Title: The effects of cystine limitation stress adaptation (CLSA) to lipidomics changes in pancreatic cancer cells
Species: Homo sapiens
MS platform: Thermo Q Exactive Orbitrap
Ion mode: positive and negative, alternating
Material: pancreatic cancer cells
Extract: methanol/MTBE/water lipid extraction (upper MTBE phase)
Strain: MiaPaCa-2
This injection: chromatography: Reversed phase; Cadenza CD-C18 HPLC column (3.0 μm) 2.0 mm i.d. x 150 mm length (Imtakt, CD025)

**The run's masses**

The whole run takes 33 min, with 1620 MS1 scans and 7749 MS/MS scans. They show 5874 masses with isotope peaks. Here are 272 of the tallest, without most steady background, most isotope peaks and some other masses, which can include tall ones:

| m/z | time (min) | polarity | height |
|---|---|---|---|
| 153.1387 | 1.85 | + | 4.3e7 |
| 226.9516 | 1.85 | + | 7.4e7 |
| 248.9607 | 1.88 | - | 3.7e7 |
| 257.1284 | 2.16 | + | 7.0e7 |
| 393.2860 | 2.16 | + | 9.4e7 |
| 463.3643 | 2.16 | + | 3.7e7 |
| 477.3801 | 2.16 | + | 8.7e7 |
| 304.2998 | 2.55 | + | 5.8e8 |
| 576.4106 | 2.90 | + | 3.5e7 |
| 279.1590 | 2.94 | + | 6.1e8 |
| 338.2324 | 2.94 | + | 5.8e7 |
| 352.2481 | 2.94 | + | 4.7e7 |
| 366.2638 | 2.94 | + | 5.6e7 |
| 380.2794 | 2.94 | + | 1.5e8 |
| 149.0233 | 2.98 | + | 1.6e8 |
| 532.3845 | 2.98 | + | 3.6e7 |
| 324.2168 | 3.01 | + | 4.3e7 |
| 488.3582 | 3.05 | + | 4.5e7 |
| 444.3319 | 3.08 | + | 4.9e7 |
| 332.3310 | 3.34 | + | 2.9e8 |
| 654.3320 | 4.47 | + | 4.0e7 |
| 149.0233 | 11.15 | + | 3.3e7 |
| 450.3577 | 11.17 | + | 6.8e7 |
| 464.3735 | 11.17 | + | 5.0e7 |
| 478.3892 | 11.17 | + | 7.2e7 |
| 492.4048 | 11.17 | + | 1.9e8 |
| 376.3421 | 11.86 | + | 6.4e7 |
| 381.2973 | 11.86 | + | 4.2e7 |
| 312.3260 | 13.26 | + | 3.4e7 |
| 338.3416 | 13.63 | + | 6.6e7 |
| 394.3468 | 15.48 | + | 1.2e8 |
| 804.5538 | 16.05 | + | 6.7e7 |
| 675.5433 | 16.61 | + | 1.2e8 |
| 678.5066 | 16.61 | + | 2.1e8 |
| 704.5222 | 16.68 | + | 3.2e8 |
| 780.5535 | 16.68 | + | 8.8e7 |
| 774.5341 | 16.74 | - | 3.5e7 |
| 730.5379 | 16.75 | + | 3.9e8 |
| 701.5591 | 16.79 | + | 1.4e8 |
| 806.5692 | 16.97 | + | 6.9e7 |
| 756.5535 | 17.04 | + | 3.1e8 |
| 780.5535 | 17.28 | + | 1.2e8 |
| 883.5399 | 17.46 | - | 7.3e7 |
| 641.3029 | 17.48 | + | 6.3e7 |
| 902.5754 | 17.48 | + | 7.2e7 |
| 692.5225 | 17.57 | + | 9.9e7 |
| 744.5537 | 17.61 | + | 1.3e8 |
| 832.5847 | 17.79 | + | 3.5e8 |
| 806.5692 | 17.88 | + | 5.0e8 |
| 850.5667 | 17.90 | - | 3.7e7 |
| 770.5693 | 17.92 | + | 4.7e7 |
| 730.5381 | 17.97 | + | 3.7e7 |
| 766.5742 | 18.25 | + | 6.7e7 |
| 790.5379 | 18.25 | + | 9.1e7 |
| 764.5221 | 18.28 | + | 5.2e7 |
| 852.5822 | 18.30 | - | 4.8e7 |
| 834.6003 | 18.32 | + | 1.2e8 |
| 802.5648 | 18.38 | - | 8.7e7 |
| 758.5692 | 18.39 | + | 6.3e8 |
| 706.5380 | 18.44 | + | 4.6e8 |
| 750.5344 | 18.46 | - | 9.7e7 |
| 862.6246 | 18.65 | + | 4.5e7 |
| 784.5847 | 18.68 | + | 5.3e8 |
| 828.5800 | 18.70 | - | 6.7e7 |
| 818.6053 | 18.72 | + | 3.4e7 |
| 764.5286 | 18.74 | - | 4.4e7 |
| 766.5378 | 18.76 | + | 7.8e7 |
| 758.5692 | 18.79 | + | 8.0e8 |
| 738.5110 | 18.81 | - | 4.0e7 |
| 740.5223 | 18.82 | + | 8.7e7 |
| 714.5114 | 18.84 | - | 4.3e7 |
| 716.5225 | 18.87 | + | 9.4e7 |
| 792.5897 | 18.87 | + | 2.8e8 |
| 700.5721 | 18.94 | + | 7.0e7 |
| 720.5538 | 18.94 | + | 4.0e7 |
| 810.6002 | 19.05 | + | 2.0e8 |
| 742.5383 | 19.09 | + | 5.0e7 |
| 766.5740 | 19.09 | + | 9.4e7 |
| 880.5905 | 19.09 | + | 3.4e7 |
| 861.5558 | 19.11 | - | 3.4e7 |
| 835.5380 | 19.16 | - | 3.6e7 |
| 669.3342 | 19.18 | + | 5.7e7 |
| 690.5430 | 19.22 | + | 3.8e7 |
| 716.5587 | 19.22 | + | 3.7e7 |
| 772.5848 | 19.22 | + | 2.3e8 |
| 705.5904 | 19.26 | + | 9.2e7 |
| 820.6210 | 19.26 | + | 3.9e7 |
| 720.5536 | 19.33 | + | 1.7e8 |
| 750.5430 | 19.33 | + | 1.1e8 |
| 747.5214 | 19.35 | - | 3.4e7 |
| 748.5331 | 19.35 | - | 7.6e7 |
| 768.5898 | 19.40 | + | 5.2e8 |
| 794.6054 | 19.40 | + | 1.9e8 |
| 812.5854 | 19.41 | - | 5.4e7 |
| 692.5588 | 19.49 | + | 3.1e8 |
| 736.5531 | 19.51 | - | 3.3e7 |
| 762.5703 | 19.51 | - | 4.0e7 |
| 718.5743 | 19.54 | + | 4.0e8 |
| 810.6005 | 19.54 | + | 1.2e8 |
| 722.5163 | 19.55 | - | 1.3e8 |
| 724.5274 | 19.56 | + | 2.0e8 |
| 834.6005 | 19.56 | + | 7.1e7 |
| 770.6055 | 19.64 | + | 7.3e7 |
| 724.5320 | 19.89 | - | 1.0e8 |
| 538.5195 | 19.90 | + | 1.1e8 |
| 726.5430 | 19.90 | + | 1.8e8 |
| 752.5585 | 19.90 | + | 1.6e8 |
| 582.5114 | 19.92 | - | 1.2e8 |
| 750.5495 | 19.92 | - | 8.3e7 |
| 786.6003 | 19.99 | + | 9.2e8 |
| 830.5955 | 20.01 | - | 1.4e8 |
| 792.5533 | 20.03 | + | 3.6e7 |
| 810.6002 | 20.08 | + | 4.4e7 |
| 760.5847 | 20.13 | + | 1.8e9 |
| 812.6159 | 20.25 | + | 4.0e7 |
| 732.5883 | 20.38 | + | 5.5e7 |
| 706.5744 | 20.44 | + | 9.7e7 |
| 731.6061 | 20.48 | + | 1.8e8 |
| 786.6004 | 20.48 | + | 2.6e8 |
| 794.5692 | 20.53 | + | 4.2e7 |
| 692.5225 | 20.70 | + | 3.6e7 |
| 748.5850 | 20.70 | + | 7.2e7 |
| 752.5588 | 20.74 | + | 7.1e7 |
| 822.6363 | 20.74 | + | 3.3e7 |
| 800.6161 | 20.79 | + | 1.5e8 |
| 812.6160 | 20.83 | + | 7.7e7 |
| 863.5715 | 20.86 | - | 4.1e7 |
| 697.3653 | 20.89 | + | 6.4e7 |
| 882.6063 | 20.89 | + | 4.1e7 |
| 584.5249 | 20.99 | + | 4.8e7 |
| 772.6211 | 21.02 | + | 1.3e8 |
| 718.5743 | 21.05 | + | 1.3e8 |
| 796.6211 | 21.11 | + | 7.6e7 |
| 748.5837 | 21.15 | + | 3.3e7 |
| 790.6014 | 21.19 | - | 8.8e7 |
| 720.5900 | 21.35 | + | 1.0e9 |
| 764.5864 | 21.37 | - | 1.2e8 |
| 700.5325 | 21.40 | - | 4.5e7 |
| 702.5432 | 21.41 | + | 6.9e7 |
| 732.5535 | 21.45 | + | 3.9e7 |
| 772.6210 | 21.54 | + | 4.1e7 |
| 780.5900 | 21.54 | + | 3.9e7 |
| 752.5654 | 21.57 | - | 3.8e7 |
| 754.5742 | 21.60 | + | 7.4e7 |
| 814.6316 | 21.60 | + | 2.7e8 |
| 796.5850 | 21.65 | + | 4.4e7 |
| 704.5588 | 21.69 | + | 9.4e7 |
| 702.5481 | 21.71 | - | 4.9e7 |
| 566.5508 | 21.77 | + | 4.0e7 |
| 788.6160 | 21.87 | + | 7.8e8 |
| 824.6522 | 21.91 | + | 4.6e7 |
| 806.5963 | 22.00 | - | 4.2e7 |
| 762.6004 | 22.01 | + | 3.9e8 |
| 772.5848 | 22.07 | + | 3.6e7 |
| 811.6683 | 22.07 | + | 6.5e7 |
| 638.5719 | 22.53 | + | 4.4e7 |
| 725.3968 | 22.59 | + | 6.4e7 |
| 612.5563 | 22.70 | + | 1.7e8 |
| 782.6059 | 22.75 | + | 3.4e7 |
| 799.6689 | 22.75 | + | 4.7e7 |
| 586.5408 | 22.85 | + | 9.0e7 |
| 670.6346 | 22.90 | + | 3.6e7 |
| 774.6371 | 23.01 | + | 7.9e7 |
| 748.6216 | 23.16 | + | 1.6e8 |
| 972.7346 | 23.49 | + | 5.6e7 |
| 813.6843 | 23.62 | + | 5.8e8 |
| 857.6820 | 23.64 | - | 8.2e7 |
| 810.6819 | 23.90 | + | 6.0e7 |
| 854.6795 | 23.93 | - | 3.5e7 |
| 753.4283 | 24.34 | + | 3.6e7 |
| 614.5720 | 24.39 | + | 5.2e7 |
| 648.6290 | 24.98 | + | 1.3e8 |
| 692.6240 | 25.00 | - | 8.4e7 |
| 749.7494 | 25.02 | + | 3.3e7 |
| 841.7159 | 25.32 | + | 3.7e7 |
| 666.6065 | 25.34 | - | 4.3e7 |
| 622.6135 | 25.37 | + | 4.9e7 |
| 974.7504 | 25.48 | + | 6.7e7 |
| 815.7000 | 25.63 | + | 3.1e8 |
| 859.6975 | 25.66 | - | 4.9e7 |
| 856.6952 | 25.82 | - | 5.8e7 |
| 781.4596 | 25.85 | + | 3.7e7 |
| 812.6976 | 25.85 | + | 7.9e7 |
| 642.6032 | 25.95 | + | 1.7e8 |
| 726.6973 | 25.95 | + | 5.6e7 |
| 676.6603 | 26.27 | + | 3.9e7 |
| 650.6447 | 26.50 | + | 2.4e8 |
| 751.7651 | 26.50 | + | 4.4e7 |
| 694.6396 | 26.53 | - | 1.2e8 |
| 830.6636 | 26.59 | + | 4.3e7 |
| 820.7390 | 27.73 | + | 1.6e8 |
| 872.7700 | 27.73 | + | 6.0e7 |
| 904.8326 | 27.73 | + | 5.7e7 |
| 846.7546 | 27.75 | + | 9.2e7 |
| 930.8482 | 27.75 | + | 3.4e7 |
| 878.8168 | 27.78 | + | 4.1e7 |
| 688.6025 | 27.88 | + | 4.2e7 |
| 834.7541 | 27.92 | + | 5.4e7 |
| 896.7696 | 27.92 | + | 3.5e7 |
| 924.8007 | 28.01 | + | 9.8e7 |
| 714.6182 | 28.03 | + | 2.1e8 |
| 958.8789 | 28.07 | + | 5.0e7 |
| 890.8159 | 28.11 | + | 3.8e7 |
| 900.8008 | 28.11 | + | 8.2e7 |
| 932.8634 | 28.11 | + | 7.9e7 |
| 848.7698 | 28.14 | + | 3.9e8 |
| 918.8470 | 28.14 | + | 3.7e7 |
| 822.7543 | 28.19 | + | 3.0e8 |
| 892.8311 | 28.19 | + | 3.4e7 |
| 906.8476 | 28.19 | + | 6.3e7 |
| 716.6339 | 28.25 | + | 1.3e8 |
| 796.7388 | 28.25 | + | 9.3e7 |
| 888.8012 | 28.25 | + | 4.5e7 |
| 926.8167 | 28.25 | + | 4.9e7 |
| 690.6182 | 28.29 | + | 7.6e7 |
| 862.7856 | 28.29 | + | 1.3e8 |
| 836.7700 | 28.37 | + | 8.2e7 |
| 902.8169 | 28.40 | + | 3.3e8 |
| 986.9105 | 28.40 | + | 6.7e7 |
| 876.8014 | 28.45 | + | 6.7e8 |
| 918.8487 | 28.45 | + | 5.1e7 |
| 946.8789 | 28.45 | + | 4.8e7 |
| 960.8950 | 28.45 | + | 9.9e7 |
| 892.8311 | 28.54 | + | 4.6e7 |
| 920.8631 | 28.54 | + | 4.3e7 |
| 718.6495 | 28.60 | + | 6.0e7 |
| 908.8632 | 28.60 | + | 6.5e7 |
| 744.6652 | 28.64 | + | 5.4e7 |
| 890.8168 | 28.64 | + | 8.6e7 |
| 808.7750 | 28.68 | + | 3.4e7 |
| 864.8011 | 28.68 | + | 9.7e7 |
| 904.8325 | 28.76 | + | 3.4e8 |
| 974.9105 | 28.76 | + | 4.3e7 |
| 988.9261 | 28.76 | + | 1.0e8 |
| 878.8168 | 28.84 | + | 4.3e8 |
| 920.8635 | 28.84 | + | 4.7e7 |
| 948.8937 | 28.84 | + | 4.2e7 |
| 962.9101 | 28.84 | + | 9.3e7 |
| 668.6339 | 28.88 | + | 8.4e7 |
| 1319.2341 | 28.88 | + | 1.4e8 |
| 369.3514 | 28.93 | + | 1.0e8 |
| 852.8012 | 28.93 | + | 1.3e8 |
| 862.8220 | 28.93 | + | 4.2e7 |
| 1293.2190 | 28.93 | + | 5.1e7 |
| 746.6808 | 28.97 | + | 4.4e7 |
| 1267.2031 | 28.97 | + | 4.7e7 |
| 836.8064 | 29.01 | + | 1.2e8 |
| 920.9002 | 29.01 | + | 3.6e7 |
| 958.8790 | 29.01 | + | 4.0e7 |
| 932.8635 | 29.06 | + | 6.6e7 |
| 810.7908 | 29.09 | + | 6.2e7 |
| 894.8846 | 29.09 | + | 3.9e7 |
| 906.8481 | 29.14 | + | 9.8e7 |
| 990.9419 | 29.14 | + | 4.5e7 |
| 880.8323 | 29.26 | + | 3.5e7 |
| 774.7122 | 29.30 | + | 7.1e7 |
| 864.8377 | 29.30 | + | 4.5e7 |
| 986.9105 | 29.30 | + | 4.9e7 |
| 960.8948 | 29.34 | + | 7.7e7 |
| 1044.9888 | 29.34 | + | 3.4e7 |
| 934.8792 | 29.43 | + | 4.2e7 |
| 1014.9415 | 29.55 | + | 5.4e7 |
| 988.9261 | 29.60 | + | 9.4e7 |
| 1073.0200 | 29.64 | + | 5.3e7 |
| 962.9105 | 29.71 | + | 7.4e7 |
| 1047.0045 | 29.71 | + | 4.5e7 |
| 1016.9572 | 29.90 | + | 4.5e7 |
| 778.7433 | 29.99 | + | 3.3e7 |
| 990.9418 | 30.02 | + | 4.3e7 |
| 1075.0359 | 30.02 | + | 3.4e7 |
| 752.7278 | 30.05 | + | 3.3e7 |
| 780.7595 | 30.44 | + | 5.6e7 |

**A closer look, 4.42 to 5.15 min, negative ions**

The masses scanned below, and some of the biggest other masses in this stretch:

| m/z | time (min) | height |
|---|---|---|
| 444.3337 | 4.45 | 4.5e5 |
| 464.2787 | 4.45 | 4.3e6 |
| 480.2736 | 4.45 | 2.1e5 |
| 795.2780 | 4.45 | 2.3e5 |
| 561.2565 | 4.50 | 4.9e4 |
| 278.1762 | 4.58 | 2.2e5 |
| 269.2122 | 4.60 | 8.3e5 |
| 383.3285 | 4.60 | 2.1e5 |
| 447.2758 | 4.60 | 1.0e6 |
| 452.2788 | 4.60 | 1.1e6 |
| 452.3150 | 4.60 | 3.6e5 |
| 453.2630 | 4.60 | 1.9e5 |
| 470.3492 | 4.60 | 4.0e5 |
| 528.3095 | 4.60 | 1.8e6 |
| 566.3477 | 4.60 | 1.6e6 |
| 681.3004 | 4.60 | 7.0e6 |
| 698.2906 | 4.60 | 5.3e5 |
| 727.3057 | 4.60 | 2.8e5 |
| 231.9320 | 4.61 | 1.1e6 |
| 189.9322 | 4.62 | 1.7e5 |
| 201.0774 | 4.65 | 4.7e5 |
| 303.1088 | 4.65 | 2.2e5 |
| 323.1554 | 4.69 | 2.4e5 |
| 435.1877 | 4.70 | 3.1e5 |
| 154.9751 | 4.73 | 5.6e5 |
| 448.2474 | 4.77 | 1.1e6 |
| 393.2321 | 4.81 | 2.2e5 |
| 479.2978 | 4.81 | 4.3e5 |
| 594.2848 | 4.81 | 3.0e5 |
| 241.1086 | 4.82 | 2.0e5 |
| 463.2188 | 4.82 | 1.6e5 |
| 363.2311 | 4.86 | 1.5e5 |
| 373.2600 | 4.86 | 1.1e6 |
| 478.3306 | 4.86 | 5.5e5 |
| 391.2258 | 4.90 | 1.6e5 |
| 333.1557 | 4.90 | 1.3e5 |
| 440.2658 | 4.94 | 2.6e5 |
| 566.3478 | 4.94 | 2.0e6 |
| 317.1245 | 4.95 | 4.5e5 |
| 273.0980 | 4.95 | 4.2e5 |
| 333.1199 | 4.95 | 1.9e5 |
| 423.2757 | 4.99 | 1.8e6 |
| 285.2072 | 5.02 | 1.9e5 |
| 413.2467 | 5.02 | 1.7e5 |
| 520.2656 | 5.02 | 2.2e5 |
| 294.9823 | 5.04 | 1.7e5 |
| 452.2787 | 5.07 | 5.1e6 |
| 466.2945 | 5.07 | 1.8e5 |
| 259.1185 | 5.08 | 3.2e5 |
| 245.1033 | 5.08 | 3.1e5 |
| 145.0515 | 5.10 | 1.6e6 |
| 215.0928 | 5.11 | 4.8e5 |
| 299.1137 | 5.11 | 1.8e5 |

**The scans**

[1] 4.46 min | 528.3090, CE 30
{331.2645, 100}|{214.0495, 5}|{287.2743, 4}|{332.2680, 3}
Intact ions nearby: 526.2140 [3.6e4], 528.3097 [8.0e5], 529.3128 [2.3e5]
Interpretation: lysophosphatidylethanolamine; LPE 22:4; C27H48NO7P; [M-H]-.
Fragment ions:
331.2645 C22H35O2- (C5H12NO5P lost)
214.0495 C5H13NO6P-

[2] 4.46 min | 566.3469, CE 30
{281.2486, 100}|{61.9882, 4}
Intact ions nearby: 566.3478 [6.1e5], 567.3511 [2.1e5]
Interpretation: Ion C27H53NO9P-, likely [M+HCOO]- of C26H52NO7P; structure open. Confidence 0.96. Likely class: Glycerophospholipids.
Fragment ions:
281.2486 C18H33O2-

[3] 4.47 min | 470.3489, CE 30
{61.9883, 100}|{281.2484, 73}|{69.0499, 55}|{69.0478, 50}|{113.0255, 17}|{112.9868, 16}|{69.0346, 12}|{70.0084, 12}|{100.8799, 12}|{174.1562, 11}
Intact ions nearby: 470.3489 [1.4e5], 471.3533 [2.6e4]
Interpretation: Best ion formula, uncertain: C26H48NO6-.

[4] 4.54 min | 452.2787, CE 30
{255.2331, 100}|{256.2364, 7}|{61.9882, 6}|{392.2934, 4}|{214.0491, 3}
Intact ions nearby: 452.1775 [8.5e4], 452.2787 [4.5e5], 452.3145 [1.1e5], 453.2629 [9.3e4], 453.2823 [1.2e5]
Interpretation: Lipid: LPE 16:0 (C21H44NO7P, [M-H]-).
Fragment ions:
255.2331 C16H31O2- (C5H12NO5P lost)

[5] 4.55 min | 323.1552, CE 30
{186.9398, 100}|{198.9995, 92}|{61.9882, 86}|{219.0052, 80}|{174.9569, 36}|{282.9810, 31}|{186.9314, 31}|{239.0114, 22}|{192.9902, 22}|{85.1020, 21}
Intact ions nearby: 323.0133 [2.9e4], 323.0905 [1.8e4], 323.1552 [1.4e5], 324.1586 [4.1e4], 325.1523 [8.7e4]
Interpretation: Fragments with one fitting formula: 85.1020 C6H13-.

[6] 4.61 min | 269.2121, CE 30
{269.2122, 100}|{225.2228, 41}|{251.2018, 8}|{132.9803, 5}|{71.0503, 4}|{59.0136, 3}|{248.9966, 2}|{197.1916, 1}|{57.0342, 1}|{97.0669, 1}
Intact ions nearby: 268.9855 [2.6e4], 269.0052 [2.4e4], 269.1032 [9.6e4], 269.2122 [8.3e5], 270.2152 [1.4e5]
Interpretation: Ion C16H29O3-, likely [M-H]- of C16H30O3; structure open. Confidence 0.98.
Structure candidates for C16H30O3 [M-H]-, most likely first:
0.13 4-keto palmitic acid, CCCCCCCCCCCCC(=O)CCC(=O)O
0.03 14-oxohexadecanoic acid, CCC(=O)CCCCCCCCCCCCC(=O)O
0.84 other
Fragment ions:
269.2122 C16H29O3- (precursor)
251.2018 C16H27O2- (H2O lost)
225.2228 C15H29O- (CO2 lost)
71.0503 C4H7O- (C12H22O2 lost)
59.0136 C2H3O2-

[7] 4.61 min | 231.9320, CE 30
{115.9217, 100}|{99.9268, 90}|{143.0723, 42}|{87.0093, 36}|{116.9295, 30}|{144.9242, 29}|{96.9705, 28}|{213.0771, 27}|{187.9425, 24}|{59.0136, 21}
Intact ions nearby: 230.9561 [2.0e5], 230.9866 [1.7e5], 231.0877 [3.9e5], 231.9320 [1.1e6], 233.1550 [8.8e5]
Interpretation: Reads as inorganic or metal-containing ion. Confidence 0.80.

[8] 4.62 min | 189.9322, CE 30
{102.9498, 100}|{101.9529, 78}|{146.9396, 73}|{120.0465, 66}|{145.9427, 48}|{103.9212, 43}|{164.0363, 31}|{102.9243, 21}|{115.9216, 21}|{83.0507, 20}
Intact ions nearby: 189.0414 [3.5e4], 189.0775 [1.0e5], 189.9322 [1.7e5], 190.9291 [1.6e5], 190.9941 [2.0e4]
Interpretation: Reads as inorganic or metal-containing ion. Confidence 0.80.

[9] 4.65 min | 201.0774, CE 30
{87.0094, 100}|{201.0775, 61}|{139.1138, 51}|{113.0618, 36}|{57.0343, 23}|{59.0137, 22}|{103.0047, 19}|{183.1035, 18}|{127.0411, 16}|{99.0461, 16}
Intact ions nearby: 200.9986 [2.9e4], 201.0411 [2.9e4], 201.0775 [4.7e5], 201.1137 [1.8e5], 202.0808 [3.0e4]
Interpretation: Best ion formula, uncertain: C9H13O5-. Confidence 0.85.
Fragment ions:
201.0775 C9H13O5- (precursor)
127.0411 C6H7O3- (C3H6O2 lost)
113.0618 C6H9O2- (C3H4O3 lost)
103.0047 C3H3O4- (C6H10O lost)
99.0461 C5H7O2- (C4H6O3 lost)
87.0094 C3H3O3- (C6H10O2 lost)
59.0137 C2H3O2- (C7H10O3 lost)
57.0343 C3H5O- (C6H8O4 lost)

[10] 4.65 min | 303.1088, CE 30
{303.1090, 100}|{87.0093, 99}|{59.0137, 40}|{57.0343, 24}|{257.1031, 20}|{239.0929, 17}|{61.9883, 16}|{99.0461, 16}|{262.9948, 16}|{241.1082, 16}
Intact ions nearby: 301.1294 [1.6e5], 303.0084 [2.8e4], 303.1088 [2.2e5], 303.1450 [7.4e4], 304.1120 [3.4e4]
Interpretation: The ion is C13H19O8-. Confidence 0.91.
Fragment ions:
303.1090 C13H19O8- (precursor)
257.1031 C12H17O6- (CH2O2 lost)
241.1082 C12H17O5- (CH2O3 lost)
239.0929 C12H15O5- (CH2O2 + H2O lost)
99.0461 C5H7O2-
87.0093 C3H3O3-
59.0137 C2H3O2-
57.0343 C3H5O-

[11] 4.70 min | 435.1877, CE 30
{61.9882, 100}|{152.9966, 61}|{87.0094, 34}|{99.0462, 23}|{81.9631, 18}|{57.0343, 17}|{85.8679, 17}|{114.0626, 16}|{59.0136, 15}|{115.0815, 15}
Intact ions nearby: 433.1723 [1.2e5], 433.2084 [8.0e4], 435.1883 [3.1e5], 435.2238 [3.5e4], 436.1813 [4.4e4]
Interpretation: Fragments with one fitting formula: 87.0094 C3H3O3-, 59.0136 C2H3O2-, 57.0343 C3H5O-.

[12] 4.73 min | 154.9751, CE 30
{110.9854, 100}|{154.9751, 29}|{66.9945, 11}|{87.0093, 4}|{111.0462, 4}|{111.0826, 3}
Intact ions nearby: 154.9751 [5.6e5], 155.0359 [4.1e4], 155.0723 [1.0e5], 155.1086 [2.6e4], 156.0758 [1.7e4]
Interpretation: Tentative formulas, best first: C3H4ClO5- 0.24. Mass differences fit CO2 to 110.9854.

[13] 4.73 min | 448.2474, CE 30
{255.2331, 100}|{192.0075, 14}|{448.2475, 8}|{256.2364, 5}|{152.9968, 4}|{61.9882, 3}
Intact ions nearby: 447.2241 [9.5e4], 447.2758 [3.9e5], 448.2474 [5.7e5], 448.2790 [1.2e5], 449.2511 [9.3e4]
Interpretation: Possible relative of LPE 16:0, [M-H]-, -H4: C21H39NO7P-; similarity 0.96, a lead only.

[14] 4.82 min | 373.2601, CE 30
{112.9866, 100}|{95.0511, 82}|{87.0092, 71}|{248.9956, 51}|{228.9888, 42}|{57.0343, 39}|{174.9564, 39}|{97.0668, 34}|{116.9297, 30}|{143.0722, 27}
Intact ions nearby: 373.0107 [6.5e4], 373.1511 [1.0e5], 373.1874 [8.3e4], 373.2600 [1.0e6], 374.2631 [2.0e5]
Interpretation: Best ion formula, uncertain: C20H37O6-.

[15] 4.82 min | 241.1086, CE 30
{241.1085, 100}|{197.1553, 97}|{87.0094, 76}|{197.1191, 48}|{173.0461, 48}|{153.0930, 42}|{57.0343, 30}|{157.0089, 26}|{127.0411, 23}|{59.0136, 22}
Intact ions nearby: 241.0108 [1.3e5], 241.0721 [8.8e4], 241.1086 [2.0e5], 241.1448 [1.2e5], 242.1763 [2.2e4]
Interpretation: Best ion formula, uncertain: C12H17O5-. The call may need more than this one scan. Confidence 0.65. The spectrum may be mixed.
Fragment ions:
241.1085 C12H17O5- (precursor)
197.1191 C11H17O3- (CO2 lost)
173.0461 C7H9O5- (C5H8 lost)
153.0930 C9H13O2- (C3H4O3 lost)
127.0411 C6H7O3- (C6H10O2 lost)
87.0094 C3H3O3- (C9H14O2 lost)
59.0136 C2H3O2- (C10H14O3 lost)
57.0343 C3H5O- (C9H12O4 lost)

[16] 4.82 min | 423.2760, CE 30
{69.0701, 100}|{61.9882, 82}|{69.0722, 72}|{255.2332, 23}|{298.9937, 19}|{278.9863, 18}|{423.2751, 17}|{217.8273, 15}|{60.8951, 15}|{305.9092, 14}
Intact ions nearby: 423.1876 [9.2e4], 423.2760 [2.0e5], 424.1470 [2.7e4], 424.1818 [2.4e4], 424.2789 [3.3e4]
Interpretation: Best ion formula, uncertain: C24H39O6-. This scan alone may not settle the call.

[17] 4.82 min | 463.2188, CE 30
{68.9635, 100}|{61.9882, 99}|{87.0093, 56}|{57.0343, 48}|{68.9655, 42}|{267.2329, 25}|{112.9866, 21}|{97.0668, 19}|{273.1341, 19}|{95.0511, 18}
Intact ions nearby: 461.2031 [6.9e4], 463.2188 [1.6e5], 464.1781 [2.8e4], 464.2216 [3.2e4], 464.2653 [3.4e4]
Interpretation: Fragments with one fitting formula: 87.0093 C3H3O3-, 57.0343 C3H5O-.

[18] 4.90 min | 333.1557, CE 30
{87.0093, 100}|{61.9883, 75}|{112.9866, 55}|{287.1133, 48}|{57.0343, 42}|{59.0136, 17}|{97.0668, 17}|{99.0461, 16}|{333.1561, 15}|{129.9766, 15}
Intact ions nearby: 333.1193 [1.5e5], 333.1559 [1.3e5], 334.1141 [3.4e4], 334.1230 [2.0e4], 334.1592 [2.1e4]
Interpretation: Best ion formula, uncertain: C15H25O8-. The call may need more than this one scan. Confidence 0.73. The spectrum may be mixed.
Fragment ions:
333.1561 C15H25O8- (precursor)
287.1133 C13H19O7- (C2H6O lost)
99.0461 C5H7O2-
97.0668 C6H9O-
87.0093 C3H3O3-
59.0136 C2H3O2-
57.0343 C3H5O-

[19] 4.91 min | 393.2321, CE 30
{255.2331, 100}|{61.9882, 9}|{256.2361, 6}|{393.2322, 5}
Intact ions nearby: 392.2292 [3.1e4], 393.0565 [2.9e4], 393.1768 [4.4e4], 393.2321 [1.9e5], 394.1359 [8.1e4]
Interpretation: Tentative formulas, best first: C19H37O6S- 0.14.

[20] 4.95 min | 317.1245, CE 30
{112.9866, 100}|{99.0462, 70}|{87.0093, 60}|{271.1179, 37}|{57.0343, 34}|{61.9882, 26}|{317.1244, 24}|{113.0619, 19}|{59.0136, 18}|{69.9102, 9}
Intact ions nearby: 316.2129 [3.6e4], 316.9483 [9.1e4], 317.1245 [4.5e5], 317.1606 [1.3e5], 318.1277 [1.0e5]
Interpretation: Best ion formula, uncertain: C14H21O8-. The call may need more than this one scan. Confidence 0.83.
Fragment ions:
317.1244 C14H21O8- (precursor)
271.1179 C13H19O6- (CH2O2 lost)
113.0619 C6H9O2-
99.0462 C5H7O2-
87.0093 C3H3O3-
59.0136 C2H3O2-
57.0343 C3H5O-

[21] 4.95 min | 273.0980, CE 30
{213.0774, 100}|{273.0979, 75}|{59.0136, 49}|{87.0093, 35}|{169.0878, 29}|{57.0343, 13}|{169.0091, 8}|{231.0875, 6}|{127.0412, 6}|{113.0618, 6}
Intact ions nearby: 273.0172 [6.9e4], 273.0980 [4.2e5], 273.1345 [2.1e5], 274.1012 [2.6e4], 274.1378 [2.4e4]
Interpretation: The ion is C12H17O7-. Confidence 0.99.
Fragment ions:
273.0979 C12H17O7- (precursor)
231.0875 C10H15O6- (C2H2O lost)
213.0774 C10H13O5- (C2H4O2 lost)
169.0878 C9H13O3- (C3H4O4 lost)
113.0618 C6H9O2- (C6H8O5 lost)
87.0093 C3H3O3- (C9H14O4 lost)
59.0136 C2H3O2-
57.0343 C3H5O-

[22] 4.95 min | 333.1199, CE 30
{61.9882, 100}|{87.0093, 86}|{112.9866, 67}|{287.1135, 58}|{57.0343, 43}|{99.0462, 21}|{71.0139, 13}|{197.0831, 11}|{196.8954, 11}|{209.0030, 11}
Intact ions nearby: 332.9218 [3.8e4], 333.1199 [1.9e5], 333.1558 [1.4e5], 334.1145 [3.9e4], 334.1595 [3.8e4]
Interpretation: Best ion formula, uncertain: C14H21O9-. Another ion of the same compound would help confirm this.

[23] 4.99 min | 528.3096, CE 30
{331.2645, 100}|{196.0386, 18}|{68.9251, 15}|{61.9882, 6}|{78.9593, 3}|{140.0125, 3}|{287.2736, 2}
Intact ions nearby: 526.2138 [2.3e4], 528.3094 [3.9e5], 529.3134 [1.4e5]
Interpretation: Level 3: LPE 22:4 | C27H48NO7P | [M-H]-.
Fragment ions:
331.2645 C22H35O2- (C5H12NO5P lost)
196.0386 C5H11NO5P-

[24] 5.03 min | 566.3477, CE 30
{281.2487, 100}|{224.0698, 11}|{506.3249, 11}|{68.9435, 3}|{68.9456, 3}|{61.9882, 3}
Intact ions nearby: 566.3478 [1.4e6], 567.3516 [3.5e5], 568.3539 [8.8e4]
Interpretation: LPC 18:1, C26H52NO7P, [M+HCOO]-; lysophosphatidylcholine by its class-specific fragments.
Fragment ions:
506.3249 C25H49NO7P- (C2H4O2 lost)
281.2487 C18H33O2-
224.0698 C7H15NO5P-

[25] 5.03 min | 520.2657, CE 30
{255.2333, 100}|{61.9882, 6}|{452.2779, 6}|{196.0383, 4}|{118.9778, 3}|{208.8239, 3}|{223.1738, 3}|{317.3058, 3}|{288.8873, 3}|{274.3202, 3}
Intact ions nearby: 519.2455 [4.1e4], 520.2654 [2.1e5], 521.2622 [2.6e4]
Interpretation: Tentatively the lipid LPE 16:0 (C21H44NO7P, [M-H+HCOONa]-). Another ion of the same compound would help confirm this. Confidence 0.69.
Fragment ions:
255.2333 C16H31O2-

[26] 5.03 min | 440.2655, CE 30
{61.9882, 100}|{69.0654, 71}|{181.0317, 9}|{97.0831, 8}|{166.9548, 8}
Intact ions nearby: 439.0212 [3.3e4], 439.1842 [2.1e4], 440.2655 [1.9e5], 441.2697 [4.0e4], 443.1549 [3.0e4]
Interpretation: This mass peaks at the same time as that of scan 16, and the two masses fit one molecule, C23H38O4, as [M+HCOO]- there and [M+NO3]- here. The ion is then C23H38NO7-.

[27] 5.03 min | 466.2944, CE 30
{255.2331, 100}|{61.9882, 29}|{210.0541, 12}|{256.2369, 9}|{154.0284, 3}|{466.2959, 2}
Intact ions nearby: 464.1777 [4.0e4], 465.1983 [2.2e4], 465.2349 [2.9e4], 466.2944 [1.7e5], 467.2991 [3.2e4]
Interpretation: The ion is C22H45NO7P-. Confidence 0.99. Likely class: Glycerophospholipids.
Fragment ions:
466.2959 C22H45NO7P- (precursor)
255.2331 C16H31O2-
210.0541 C6H13NO5P-

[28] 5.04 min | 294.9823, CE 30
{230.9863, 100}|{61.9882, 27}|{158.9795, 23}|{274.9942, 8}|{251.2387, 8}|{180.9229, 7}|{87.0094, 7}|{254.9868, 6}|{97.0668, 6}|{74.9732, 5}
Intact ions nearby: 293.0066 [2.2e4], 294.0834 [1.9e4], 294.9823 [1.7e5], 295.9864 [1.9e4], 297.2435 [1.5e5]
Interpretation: Reads as inorganic or metal-containing ion. Confidence 0.80.

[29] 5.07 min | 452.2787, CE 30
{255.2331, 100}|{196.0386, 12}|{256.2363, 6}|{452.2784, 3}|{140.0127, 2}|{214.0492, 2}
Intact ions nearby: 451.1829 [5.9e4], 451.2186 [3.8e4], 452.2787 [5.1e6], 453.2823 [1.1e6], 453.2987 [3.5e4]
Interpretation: Elutes with scan 25, and together they fit one molecule, C21H44NO7P, as [M-H+HCOONa]- there and [M-H]- here. [M-H]- of LPE 16:0, C21H44NO7P (rule-based lipid annotation).
Fragment ions:
452.2784 C21H43NO7P- (precursor)
255.2331 C16H31O2- (C5H12NO5P lost)
196.0386 C5H11NO5P-

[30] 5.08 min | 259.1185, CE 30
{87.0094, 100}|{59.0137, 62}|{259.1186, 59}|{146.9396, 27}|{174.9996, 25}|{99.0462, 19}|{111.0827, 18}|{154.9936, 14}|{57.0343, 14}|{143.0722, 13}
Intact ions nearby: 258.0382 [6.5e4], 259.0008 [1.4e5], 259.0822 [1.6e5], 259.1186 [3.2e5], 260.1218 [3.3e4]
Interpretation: Best ion formula, uncertain: C12H19O6-. Confidence 0.82. The spectrum may be mixed.
Fragment ions:
259.1186 C12H19O6- (precursor)
143.0722 C7H11O3- (C5H8O3 lost)
99.0462 C5H7O2- (C7H12O4 lost)
87.0094 C3H3O3- (C9H16O3 lost)
59.0137 C2H3O2-
57.0343 C3H5O-

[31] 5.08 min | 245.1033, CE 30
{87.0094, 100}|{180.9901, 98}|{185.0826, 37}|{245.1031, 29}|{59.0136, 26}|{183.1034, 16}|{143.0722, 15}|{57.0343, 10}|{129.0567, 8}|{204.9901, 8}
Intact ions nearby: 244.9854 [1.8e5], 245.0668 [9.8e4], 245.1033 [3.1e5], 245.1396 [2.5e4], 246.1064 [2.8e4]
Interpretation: The ion is C11H17O6-. Confidence 1.00.
Fragment ions:
245.1031 C11H17O6- (precursor)
185.0826 C9H13O4- (C2H4O2 lost)
183.1034 C10H15O3- (CH2O3 lost)
143.0722 C7H11O3- (C4H6O3 lost)
129.0567 C6H9O3- (C5H8O3 lost)
87.0094 C3H3O3- (C8H14O3 lost)
59.0136 C2H3O2- (C9H14O4 lost)
57.0343 C3H5O- (C8H12O5 lost)

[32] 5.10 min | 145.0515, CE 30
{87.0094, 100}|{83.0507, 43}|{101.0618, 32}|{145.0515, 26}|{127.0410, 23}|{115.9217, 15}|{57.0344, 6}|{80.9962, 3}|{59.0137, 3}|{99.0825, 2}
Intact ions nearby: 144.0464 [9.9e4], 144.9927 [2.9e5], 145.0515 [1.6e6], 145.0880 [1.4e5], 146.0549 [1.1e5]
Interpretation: Best ion formula, uncertain: C6H9O4-. Confidence 0.90.
Fragment ions:
145.0515 C6H9O4- (precursor)
127.0410 C6H7O3- (H2O lost)
101.0618 C5H9O2- (CO2 lost)
87.0094 C3H3O3- (C3H6O lost)
83.0507 C5H7O- (CH2O3 lost)
57.0344 C3H5O- (C3H4O3 lost)

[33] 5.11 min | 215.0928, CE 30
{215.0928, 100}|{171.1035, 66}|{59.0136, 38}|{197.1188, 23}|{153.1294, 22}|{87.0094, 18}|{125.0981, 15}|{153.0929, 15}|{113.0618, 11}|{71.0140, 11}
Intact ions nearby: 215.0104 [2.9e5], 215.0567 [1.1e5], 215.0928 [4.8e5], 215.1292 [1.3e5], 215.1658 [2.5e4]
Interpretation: Best ion formula, uncertain: C10H15O5-. Confidence 0.84. The spectrum may be mixed.
Fragment ions:
215.0928 C10H15O5- (precursor)
171.1035 C9H15O3- (CO2 lost)
153.0929 C9H13O2- (CH2O3 lost)
125.0981 C8H13O- (C2H2O4 lost)
113.0618 C6H9O2- (C4H6O3 lost)
87.0094 C3H3O3- (C7H12O2 lost)
71.0140 C3H3O2- (C7H12O3 lost)
59.0136 C2H3O2- (C8H12O3 lost)

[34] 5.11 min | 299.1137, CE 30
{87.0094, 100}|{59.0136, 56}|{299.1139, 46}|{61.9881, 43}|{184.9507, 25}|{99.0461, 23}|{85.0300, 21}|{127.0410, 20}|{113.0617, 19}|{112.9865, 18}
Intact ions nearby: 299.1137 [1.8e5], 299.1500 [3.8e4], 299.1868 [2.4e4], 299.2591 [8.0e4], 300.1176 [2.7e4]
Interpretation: Best ion formula, uncertain: C14H19O7-. This scan alone may not settle the call. Confidence 0.82. The spectrum may be mixed.
Fragment ions:
299.1139 C14H19O7- (precursor)
127.0410 C6H7O3- (C8H12O4 lost)
113.0617 C6H9O2- (C8H10O5 lost)
99.0461 C5H7O2-
87.0094 C3H3O3-
85.0300 C4H5O2-
59.0136 C2H3O2-

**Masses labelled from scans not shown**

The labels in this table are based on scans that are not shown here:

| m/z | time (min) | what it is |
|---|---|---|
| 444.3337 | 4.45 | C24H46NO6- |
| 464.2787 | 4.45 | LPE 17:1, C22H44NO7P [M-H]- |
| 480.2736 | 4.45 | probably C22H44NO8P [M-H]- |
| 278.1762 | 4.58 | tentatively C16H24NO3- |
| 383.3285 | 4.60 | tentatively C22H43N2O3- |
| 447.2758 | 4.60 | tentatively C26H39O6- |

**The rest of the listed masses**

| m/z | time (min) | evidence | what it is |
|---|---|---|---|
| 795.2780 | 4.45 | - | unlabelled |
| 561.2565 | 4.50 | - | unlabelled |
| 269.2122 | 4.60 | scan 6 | probably C16H30O3 [M-H]- |
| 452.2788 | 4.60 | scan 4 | LPE 16:0, C21H44NO7P [M-H]- |
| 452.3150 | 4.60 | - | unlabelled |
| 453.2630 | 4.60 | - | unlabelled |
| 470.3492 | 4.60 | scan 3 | tentatively C26H48NO6- |
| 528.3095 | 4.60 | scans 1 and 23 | LPE 22:4, C27H48NO7P [M-H]- |
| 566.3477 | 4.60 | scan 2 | probably C26H52NO7P [M+HCOO]- |
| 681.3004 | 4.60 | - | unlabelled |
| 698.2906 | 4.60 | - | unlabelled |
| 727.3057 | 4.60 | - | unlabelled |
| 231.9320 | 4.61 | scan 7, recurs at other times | probably an inorganic or metal-containing ion (perhaps background, or a peak's tail) |
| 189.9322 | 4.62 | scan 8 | probably an inorganic or metal-containing ion |
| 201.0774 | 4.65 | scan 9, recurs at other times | tentatively C9H13O5- (perhaps background, or a peak's tail) |
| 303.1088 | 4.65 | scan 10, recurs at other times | C13H19O8- (perhaps background, or a peak's tail) |
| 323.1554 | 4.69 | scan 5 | unlabelled |
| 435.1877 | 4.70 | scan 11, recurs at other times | unlabelled (perhaps background, or a peak's tail) |
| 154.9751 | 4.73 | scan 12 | unlabelled |
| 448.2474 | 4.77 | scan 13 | unlabelled |
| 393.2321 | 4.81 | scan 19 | unlabelled |
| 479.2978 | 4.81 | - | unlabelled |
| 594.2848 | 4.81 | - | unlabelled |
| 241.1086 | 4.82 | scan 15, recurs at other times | tentatively C12H17O5- (the spectrum may be mixed) (perhaps background, or a peak's tail) |
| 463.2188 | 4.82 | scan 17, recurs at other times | unlabelled (perhaps background, or a peak's tail) |
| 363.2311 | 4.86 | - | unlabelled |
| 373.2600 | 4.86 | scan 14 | tentatively C20H37O6- |
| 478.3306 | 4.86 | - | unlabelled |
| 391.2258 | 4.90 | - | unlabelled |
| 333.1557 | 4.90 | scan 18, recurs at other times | tentatively C15H25O8- (the spectrum may be mixed) (perhaps background, or a peak's tail) |
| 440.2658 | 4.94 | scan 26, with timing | probably [M+NO3]- of the molecule that gives 423.2757 (tentatively C23H38O4) |
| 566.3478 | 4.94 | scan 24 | LPC 18:1, C26H52NO7P [M+HCOO]- |
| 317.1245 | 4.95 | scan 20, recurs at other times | tentatively C14H21O8- (perhaps background, or a peak's tail) |
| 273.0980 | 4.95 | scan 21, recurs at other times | C12H17O7- (perhaps background, or a peak's tail) |
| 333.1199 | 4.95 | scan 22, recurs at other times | tentatively C14H21O9- (perhaps background, or a peak's tail) |
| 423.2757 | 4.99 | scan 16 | tentatively C24H39O6-, which with 413.2467 and 440.2658 fits [M+HCOO]- of C23H38O4 |
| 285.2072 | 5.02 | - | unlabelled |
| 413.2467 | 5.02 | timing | probably [M+Cl]- of the molecule that gives 423.2757 (tentatively C23H38O4) |
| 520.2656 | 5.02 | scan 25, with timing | probably [M-H+HCOONa]- of the molecule that gives 452.2787 (LPE 16:0) |
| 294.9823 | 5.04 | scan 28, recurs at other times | probably an inorganic or metal-containing ion (perhaps background, or a peak's tail) |
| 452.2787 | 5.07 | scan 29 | LPE 16:0, C21H44NO7P [M-H]- |
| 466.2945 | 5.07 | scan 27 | C22H45NO7P- |
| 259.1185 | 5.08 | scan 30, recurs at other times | tentatively C12H19O6- (the spectrum may be mixed) (perhaps background, or a peak's tail) |
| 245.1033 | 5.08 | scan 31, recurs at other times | C11H17O6- (perhaps background, or a peak's tail) |
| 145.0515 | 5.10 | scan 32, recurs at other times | tentatively C6H9O4- (perhaps background, or a peak's tail) |
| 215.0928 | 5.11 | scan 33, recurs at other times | tentatively C10H15O5- (the spectrum may be mixed) (perhaps background, or a peak's tail) |
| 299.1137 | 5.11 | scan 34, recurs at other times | tentatively C14H19O7- (the spectrum may be mixed) (perhaps background, or a peak's tail) |

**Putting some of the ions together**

- At 4.99 min, 3 masses probably come from one molecule, C23H38O4: 423.2757 [M+HCOO]-, 413.2467 [M+Cl]- and 440.2658 [M+NO3]-.
- At 5.07 min, 2 masses probably come from one molecule, LPE 16:0 (C21H44NO7P): 452.2787 [M-H]- and 520.2656 [M-H+HCOONa]-.